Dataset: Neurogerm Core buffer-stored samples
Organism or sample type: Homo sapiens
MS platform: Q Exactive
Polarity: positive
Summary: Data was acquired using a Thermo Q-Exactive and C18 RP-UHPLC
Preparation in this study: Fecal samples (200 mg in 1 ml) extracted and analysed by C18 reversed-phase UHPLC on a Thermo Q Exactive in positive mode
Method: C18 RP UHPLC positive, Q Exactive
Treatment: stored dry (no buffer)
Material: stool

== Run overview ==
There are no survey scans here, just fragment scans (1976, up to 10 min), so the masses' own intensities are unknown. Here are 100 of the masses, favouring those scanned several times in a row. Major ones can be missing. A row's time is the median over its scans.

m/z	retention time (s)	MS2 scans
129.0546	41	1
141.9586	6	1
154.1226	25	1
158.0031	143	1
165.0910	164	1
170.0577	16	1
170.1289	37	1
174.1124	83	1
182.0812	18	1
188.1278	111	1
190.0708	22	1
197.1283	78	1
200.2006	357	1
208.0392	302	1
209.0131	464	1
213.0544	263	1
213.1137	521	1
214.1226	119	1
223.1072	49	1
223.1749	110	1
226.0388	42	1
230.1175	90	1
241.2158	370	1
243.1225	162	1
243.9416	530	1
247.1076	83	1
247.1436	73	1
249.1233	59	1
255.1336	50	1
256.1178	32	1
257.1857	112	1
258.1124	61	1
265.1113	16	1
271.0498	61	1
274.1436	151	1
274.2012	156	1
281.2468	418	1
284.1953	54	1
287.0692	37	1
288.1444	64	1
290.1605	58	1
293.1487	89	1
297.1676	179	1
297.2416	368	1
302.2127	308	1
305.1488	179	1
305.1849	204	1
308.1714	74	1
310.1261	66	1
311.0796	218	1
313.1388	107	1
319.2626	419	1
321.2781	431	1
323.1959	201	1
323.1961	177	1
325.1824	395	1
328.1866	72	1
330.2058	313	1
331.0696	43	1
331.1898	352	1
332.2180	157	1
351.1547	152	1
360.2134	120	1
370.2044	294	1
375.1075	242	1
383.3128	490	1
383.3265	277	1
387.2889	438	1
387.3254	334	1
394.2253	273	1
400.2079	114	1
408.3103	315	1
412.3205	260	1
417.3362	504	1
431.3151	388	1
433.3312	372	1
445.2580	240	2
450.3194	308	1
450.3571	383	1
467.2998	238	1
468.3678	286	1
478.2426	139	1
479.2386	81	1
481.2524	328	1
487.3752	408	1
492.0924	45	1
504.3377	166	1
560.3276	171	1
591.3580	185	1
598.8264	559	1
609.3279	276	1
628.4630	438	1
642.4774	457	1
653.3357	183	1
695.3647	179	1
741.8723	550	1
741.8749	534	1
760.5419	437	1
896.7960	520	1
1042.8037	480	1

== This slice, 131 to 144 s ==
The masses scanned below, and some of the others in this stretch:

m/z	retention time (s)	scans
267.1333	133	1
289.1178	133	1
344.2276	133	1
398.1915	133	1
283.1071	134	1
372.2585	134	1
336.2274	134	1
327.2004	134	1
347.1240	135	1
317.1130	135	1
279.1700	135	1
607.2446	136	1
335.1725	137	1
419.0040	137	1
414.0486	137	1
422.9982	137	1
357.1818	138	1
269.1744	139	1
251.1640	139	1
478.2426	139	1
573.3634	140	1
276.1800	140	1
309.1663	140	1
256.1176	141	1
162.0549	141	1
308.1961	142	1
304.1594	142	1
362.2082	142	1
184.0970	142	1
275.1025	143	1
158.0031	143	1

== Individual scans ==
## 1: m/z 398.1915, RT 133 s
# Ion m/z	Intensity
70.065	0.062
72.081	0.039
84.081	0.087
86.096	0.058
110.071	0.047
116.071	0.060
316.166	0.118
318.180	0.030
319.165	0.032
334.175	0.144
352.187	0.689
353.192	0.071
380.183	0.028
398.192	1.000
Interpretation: Tentative composition C18H28N3O7+. (p = 0.64).
Peak formulas, by exact mass: 70.065 C4H8N+; 72.081 C4H10N+; 84.081 C5H10N+; 86.096 C5H12N+; 110.071 C5H8N3+; 116.071 C5H10NO2+; 316.166 C17H22N3O3+; 318.180 C17H24N3O3+ (loss of CH4O4); 319.165 C17H23N2O4+ (loss of CH5NO3); 334.175 C17H24N3O4+ (loss of CH2O2 + H2O); 352.187 C17H26N3O5+ (loss of CH2O2); 380.183 C18H26N3O6+ (loss of H2O); 398.192 C18H28N3O7+ precursor

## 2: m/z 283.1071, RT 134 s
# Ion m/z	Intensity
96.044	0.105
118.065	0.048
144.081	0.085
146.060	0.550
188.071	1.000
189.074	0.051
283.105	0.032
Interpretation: Ion formula C16H15N2O3+; adduct and structure open. (p = 0.94).
Peak formulas, by exact mass: 96.044 C5H6NO+; 118.065 C8H8N+; 144.081 C10H10N+; 146.060 C9H8NO+; 188.071 C11H10NO2+ (loss of C5H5NO); 283.105 C16H15N2O3+ precursor
Candidates for C16H15N2O3 [M]+, with the chance of each: O=C(O)C(Cc1c[nH]c2ccccc12)[n+]1cccc(O)c1 (in silico) 0.23; something else 0.77

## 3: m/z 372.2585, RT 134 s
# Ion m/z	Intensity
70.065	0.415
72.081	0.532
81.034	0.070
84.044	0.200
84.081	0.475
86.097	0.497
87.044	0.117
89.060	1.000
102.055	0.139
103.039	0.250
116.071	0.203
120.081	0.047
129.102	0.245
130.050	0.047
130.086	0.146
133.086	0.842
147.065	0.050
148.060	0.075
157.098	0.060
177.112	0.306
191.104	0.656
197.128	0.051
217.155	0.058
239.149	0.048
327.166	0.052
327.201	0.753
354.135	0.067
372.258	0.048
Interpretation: Ion formula C16H38NO8+; adduct and structure open. This scan alone may not settle the call. (p = 0.91).
Peak formulas, by exact mass: 81.034 C5H5O+; 87.044 C4H7O2+; 89.060 C4H9O2+; 103.039 C4H7O3+; 133.086 C6H13O3+; 147.065 C6H11O4+; 177.112 C8H17O4+; 239.149 C10H23O6+; 327.201 C14H31O8+ (loss of C2H7N); 372.258 C16H38NO8+ precursor

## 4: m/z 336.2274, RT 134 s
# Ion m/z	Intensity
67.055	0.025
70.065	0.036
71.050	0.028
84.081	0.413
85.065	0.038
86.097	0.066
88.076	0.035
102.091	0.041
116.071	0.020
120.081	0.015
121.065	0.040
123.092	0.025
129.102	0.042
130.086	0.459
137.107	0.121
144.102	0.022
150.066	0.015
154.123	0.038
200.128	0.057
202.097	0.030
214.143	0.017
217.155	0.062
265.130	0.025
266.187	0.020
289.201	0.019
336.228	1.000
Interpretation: Tentative composition C18H30N3O3+. Another ion of the same compound would help confirm this. (p = 0.79).
Peak formulas, by exact mass: 67.055 C5H7+; 70.065 C4H8N+; 71.050 C4H7O+; 84.081 C5H10N+; 85.065 C5H9O+; 86.097 C5H12N+; 88.076 C4H10NO+; 102.091 C5H12NO+; 116.071 C5H10NO2+; 121.065 C8H9O+; 123.092 C7H11N2+; 129.102 C6H13N2O+; 130.086 C6H12NO2+; 137.107 C8H13N2+; 144.102 C7H14NO2+; 154.123 C9H16NO+; 200.128 C10H18NO3+; 217.155 C10H21N2O3+; 336.228 C18H30N3O3+ precursor

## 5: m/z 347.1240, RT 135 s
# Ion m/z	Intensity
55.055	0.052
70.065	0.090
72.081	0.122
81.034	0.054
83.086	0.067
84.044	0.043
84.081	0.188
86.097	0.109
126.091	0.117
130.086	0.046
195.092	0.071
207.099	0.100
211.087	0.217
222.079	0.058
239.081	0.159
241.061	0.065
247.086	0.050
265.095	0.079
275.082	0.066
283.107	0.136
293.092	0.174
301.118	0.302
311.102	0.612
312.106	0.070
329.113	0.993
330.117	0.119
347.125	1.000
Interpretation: Tentative composition C17H19N2O6+. (p = 0.69).
Peak formulas, by exact mass: 55.055 C4H7+; 70.065 C4H8N+; 72.081 C4H10N+; 81.034 C5H5O+; 83.086 C6H11+; 84.044 C4H6NO+; 84.081 C5H10N+; 86.097 C5H12N+; 126.091 C7H12NO+; 130.086 C6H12NO2+; 195.092 C13H11N2+; 211.087 C13H11N2O+; 239.081 C14H11N2O2+; 241.061 C13H9N2O3+; 247.086 C16H11N2O+; 275.082 C17H11N2O2+; 283.107 C16H15N2O3+ (loss of CH2O2 + H2O); 293.092 C17H13N2O3+ (loss of 3 H2O); 301.118 C16H17N2O4+ (loss of CH2O2); 311.102 C17H15N2O4+ (loss of 2 H2O); 329.113 C17H17N2O5+ (loss of H2O); 347.125 C17H19N2O6+ precursor
Candidates for C17H18N2O6 [M+H]+, with the chance of each: O=C(O)c1cc2c([nH]c3ccccc32)c(C(O)CC(O)C(O)CO)n1 (in silico) 0.11; something else 0.89

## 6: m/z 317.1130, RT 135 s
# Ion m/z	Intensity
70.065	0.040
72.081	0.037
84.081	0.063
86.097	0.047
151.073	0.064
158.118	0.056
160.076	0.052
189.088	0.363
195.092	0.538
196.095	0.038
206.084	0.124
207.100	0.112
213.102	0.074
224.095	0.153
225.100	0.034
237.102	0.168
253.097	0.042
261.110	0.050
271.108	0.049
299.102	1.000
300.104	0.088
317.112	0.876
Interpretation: C16H17N2O5+; most likely C16H16N2O5 as [M+H]+. No structure assigned. (p = 0.73).
Peak formulas, by exact mass: 70.065 C4H8N+; 84.081 C5H10N+; 160.076 C10H10NO+; 195.092 C13H11N2+; 206.084 C14H10N2+•; 213.102 C13H13N2O+; 224.095 C14H12N2O+•; 237.102 C15H13N2O+ (loss of CH4O4); 253.097 C15H13N2O2+ (loss of CH2O2 + H2O); 271.108 C15H15N2O3+ (loss of CH2O2); 299.102 C16H15N2O4+ (loss of H2O); 317.112 C16H17N2O5+ precursor
Candidates for C16H16N2O5 [M+H]+, with the chance of each: O=C(O)C(O)C(O)CC(O)c1nccc2c1[nH]c1ccccc12 (in silico) 0.15; something else 0.85

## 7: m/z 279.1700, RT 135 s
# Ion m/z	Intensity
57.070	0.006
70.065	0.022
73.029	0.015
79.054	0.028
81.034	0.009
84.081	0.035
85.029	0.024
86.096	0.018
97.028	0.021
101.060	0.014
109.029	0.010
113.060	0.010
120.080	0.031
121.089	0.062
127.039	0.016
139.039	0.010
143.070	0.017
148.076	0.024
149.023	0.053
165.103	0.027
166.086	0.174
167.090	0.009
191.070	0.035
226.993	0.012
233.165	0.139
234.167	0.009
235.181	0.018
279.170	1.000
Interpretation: C15H23N2O3+; most likely C15H22N2O3 as [M+H]+. No structure assigned. (p = 0.82).
Peak formulas, by exact mass: 70.065 C4H8N+; 73.029 C3H5O2+; 79.054 C6H7+; 81.034 C5H5O+; 84.081 C5H10N+; 85.029 C4H5O2+; 86.096 C5H12N+; 97.028 C5H5O2+; 101.060 C5H9O2+; 109.029 C6H5O2+; 113.060 C6H9O2+; 120.080 C8H10N+; 121.089 C8H11N+•; 127.039 C6H7O3+; 139.039 C7H7O3+; 143.070 C7H11O3+; 148.076 C9H10NO+; 149.023 C8H5O3+; 165.103 C9H13N2O+; 166.086 C9H12NO2+; 191.070 C11H11O3+ (loss of C4H12N2); 233.165 C14H21N2O+ (loss of CH2O2); 235.181 C14H23N2O+ (loss of CO2); 279.170 C15H23N2O3+ precursor

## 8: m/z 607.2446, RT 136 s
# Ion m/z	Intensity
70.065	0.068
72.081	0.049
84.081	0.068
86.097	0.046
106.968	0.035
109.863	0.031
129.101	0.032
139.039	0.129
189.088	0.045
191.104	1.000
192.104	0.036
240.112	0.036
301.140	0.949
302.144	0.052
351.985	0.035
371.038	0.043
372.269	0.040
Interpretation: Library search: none. Formula: undetermined. Small ions: 139.039 C7H7O3+, 84.081 C5H10N+, 70.065 C4H8N+.

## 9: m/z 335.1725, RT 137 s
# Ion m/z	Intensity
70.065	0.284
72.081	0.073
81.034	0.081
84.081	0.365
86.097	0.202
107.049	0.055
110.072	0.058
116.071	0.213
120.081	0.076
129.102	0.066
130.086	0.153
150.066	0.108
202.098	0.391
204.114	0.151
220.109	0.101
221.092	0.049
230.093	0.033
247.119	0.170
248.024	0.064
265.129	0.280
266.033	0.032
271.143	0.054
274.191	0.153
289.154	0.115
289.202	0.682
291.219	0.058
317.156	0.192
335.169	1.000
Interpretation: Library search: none. Formula: undetermined. Small ions: 130.086 C6H12NO2+, 129.102 C6H13N2O+, 120.081 C8H10N+, 116.071 C5H10NO2+, 107.049 C7H7O+, 86.097 C5H12N+, 84.081 C5H10N+, 81.034 C5H5O+, 72.081 C4H10N+, 70.065 C4H8N+. Possible markers: 86.097 (leucine or isoleucine immonium), 84.081 (lysine or pipecolate immonium), 70.065 (proline immonium).

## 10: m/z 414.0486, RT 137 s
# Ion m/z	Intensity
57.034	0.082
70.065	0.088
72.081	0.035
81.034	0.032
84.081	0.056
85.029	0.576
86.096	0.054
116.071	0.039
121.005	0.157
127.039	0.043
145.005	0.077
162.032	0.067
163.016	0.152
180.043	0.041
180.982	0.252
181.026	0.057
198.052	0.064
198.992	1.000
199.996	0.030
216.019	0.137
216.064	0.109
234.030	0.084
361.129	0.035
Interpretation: Ion formula C12H23Cl3NO8+; adduct and structure open. (p = 1.00).
Peak formulas, by exact mass: 57.034 C3H5O+; 85.029 C4H5O2+; 121.005 C4H6ClO2+; 127.039 C6H7O3+; 145.005 C6H6ClO2+; 162.032 C6H9ClNO2+; 163.016 C6H8ClO3+; 180.043 C6H11ClNO3+; 180.982 C6H7Cl2O2+; 181.026 C6H10ClO4+; 198.052 C6H13ClNO4+; 198.992 C6H9Cl2O3+; 216.019 C6H12Cl2NO3+; 216.064 C6H15ClNO5+; 234.030 C6H14Cl2NO4+

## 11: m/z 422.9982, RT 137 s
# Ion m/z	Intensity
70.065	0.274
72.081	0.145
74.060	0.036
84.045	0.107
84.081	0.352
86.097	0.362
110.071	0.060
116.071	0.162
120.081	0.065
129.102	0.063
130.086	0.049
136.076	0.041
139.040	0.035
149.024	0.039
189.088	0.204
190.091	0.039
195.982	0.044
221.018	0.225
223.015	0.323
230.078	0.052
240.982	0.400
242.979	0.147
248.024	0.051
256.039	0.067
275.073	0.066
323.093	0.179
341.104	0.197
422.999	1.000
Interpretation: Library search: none. Formula: undetermined. Small ions: 136.076 C8H10NO+, 129.102 C6H13N2O+, 120.081 C8H10N+, 116.071 C5H10NO2+, 110.071 C5H8N3+, 86.097 C5H12N+, 84.081 C5H10N+, 84.045 C4H6NO+, 74.060 C3H8NO+, 72.081 C4H10N+, 70.065 C4H8N+. Possible markers: 120.081 (phenylalanine immonium), 86.097 (leucine or isoleucine immonium), 84.081 (lysine or pipecolate immonium).

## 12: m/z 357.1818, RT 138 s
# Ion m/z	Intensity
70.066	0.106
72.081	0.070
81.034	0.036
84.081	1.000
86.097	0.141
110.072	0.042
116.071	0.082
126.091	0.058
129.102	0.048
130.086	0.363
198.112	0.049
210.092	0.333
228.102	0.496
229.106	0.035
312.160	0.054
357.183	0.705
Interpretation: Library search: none. Candidate ion formulas, none certain: C20H25N2O4+, score 0.20. Small ions: 130.086 C6H12NO2+, 126.091 C7H12NO+, 116.071 C5H10NO2+, 86.097 C5H12N+, 84.081 C5H10N+, 72.081 C4H10N+, 70.066 C4H8N+. Possible markers: 84.081 (lysine or pipecolate immonium).

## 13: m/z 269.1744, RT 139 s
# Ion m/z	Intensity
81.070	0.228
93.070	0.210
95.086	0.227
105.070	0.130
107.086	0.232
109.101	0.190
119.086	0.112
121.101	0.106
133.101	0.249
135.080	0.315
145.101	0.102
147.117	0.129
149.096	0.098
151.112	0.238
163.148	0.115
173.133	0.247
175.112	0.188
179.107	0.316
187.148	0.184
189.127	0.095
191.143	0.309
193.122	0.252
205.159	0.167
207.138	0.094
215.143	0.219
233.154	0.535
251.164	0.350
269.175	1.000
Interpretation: Ion formula C15H25O4+; adduct and structure open. (p = 1.00).
Peak formulas, by exact mass: 81.070 C6H9+; 93.070 C7H9+; 95.086 C7H11+; 105.070 C8H9+; 107.086 C8H11+; 109.101 C8H13+; 119.086 C9H11+; 121.101 C9H13+; 133.101 C10H13+; 135.080 C9H11O+; 145.101 C11H13+; 147.117 C11H15+; 149.096 C10H13O+; 151.112 C10H15O+; 163.148 C12H19+; 173.133 C13H17+; 175.112 C12H15O+; 179.107 C11H15O2+ (loss of C4H10O2); 187.148 C14H19+; 189.127 C13H17O+; 191.143 C13H19O+ (loss of C2H6O3); 193.122 C12H17O2+ (loss of C3H8O2); 205.159 C14H21O+ (loss of CH2O2 + H2O); 207.138 C13H19O2+ (loss of C2H6O2); 215.143 C15H19O+ (loss of 3 H2O); 233.154 C15H21O2+ (loss of 2 H2O); 251.164 C15H23O3+ (loss of H2O); 269.175 C15H25O4+ precursor

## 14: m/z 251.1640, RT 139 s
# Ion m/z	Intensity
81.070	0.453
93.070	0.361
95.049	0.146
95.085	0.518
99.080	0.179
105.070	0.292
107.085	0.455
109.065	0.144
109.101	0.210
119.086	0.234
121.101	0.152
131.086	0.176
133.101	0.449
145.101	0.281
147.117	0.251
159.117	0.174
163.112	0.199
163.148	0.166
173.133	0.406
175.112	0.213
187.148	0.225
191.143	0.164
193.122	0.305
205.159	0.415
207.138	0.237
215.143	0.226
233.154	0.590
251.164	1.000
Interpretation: Ion formula C15H23O3+; adduct and structure open. (p = 1.00).
Peak formulas, by exact mass: 81.070 C6H9+; 93.070 C7H9+; 95.049 C6H7O+; 95.085 C7H11+; 99.080 C6H11O+; 105.070 C8H9+; 107.085 C8H11+; 109.065 C7H9O+; 109.101 C8H13+; 119.086 C9H11+; 121.101 C9H13+; 131.086 C10H11+; 133.101 C10H13+; 145.101 C11H13+; 147.117 C11H15+; 159.117 C12H15+ (loss of C3H8O3); 163.112 C11H15O+ (loss of C4H8O2); 163.148 C12H19+ (loss of C3H4O3); 173.133 C13H17+ (loss of C2H6O3); 175.112 C12H15O+ (loss of C3H8O2); 187.148 C14H19+ (loss of CH2O2 + H2O); 191.143 C13H19O+ (loss of C2H4O2); 193.122 C12H17O2+ (loss of C3H6O); 205.159 C14H21O+ (loss of CH2O2); 207.138 C13H19O2+ (loss of C2H4O); 215.143 C15H19O+ (loss of 2 H2O); 233.154 C15H21O2+ (loss of H2O); 251.164 C15H23O3+ precursor

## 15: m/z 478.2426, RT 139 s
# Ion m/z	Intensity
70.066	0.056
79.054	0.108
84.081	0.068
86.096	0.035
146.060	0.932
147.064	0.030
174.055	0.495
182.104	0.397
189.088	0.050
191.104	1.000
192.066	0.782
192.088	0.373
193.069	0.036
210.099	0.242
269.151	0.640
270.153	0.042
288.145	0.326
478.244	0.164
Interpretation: C26H32N5O4+; most likely C13H14N2O2 as [2M+NH4]+. No structure assigned. Another ion of the same compound would help confirm this. (p = 0.72).
Peak formulas, by exact mass: 70.066 C4H8N+; 79.054 C6H7+; 84.081 C5H10N+; 146.060 C9H8NO+; 174.055 C10H8NO2+; 182.104 C7H12N5O+; 192.066 C10H10NO3+; 192.088 C8H10N5O+; 210.099 C8H12N5O2+; 269.151 C13H21N2O4+; 288.145 C14H18N5O2+; 478.244 C26H32N5O4+ precursor

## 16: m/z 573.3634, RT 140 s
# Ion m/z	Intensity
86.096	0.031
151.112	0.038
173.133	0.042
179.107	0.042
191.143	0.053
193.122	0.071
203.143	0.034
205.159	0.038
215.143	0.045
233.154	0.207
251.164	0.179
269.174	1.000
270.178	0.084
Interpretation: Ion formula C30H53O10+; adduct and structure open. (p = 0.95).
Peak formulas, by exact mass: 173.133 C13H17+; 179.107 C11H15O2+; 191.143 C13H19O+; 193.122 C12H17O2+; 215.143 C15H19O+; 233.154 C15H21O2+; 251.164 C15H23O3+; 269.174 C15H25O4+

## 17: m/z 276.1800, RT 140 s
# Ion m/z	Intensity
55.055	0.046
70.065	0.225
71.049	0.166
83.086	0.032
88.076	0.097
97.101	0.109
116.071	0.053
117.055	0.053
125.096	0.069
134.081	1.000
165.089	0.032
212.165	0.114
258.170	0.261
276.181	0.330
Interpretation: C13H26NO5+; most likely C13H25NO5 as [M+H]+. No structure assigned. (p = 0.99).
Peak formulas, by exact mass: 55.055 C4H7+; 70.065 C4H8N+; 71.049 C4H7O+; 88.076 C4H10NO+; 97.101 C7H13+; 116.071 C5H10NO2+; 117.055 C5H9O3+; 125.096 C8H13O+; 134.081 C5H12NO3+; 212.165 C12H22NO2+ (loss of CH2O2 + H2O); 258.170 C13H24NO4+ (loss of H2O); 276.181 C13H26NO5+ precursor

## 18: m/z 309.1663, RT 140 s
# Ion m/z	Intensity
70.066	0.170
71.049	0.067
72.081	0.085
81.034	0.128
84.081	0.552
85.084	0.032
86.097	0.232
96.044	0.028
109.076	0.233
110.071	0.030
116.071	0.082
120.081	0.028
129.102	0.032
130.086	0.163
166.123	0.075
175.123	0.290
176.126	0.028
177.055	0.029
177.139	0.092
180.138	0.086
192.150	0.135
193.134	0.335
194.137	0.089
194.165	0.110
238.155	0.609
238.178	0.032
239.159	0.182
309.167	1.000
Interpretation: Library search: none. Candidate ion formulas, none certain: C13H21N6O3+, score 0.69. The first would be C13H20N6O3 as [M+H]+. If C13H21N6O3+: peaks explained: 238.155 C12H20N3O2+, 194.165 C11H20N3+, 193.134 C11H17N2O+, 192.150 C11H18N3+, 177.139 C11H17N2+, 175.123 C11H15N2+, 166.123 C10H16NO+, 130.086 C6H12NO2+, 129.102 C6H13N2O+, 120.081 C8H10N+, 116.071 C5H10NO2+, 110.071 C5H8N3+, 109.076 C6H9N2+, 96.044 C5H6NO+, 86.097 C5H12N+, 84.081 C5H10N+, 81.034 C5H5O+, 72.081 C4H10N+, 71.049 C4H7O+, 70.066 C4H8N+.

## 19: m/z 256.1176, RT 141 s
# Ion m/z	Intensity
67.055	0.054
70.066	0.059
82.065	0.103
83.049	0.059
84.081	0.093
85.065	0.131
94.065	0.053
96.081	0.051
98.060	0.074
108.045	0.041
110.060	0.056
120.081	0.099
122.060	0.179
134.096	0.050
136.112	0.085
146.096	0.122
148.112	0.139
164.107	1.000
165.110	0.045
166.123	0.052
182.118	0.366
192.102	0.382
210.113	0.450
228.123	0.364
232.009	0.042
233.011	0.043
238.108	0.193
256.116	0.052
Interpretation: C12H18NO5+; most likely C12H17NO5 as [M+H]+. No structure assigned. (p = 0.95).
Peak formulas, by exact mass: 67.055 C5H7+; 70.066 C4H8N+; 82.065 C5H8N+; 83.049 C5H7O+; 84.081 C5H10N+; 85.065 C5H9O+; 94.065 C6H8N+; 96.081 C6H10N+; 98.060 C5H8NO+; 108.045 C6H6NO+; 110.060 C6H8NO+; 120.081 C8H10N+; 122.060 C7H8NO+; 134.096 C9H12N+; 136.112 C9H14N+; 146.096 C10H12N+; 148.112 C10H14N+; 164.107 C10H14NO+ (loss of C2H4O4); 166.123 C10H16NO+ (loss of C2H2O4); 182.118 C10H16NO2+ (loss of C2H2O3); 192.102 C11H14NO2+ (loss of CH2O2 + H2O); 210.113 C11H16NO3+ (loss of CH2O2); 228.123 C11H18NO4+ (loss of CO); 238.108 C12H16NO4+ (loss of H2O); 256.116 C12H18NO5+ precursor
Candidates for C12H17NO5 [M+H]+, with the chance of each: O=Cc1ccc(CO)n1CCCCC(O)C(=O)O (in silico) 0.15; something else 0.85

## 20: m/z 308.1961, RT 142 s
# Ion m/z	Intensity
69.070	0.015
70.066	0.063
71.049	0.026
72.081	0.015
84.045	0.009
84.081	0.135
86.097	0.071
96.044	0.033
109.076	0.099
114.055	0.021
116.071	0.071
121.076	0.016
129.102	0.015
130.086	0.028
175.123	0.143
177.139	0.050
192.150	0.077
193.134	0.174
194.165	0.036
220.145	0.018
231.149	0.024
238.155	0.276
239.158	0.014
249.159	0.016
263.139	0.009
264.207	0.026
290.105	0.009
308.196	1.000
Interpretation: Tentative composition C16H26N3O3+. This spectrum alone may not be enough to confirm it. (p = 0.64).
Peak formulas, by exact mass: 69.070 C5H9+; 70.066 C4H8N+; 71.049 C4H7O+; 72.081 C4H10N+; 84.081 C5H10N+; 86.097 C5H12N+; 96.044 C5H6NO+; 109.076 C6H9N2+; 114.055 C5H8NO2+; 116.071 C5H10NO2+; 121.076 C7H9N2+; 129.102 C6H13N2O+; 130.086 C6H12NO2+; 175.123 C11H15N2+; 177.139 C11H17N2+; 192.150 C11H18N3+; 193.134 C11H17N2O+; 194.165 C11H20N3+; 220.145 C12H18N3O+ (loss of C4H8O2); 231.149 C14H19N2O+ (loss of C2H7NO2); 238.155 C12H20N3O2+ (loss of C4H6O); 249.159 C14H21N2O2+ (loss of C2H5NO); 264.207 C15H26N3O+ (loss of CO2); 308.196 C16H26N3O3+ precursor

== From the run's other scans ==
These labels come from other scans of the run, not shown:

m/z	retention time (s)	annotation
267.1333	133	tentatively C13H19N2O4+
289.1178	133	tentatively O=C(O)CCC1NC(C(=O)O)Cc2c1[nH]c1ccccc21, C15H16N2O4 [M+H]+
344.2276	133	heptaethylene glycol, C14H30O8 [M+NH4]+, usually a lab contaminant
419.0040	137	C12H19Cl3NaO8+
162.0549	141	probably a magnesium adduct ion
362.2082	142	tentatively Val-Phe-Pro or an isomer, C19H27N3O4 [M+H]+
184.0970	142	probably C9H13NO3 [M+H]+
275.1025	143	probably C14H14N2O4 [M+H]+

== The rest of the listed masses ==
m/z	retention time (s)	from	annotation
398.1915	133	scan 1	tentatively C18H28N3O7+
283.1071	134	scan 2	C16H15N2O3+
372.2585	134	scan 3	probably C16H38NO8+
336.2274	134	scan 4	tentatively C18H30N3O3+
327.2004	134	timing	probably [M+H]+ of the molecule that gives 344.2276 (heptaethylene glycol), usually a lab contaminant
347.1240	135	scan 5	tentatively C17H19N2O6+
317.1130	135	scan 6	probably C16H16N2O5 [M+H]+
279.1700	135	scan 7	probably C15H22N2O3 [M+H]+
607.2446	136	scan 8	unknown
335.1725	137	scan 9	unknown
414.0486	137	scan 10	C12H23Cl3NO8+
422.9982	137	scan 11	unknown
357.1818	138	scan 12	unknown
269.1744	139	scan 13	C15H25O4+
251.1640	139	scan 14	C15H23O3+
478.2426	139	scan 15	probably C13H14N2O2 [2M+NH4]+
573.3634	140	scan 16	C30H53O10+
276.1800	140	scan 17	probably C13H25NO5 [M+H]+
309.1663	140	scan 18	unknown
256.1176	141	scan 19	probably C12H17NO5 [M+H]+
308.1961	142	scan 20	tentatively C16H26N3O3+
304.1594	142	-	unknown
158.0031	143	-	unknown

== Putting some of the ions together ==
- At 133 s, 2 masses probably come from one molecule, heptaethylene glycol (C14H30O8), usually a lab contaminant: 344.2276 [M+NH4]+ and 327.2004 [M+H]+.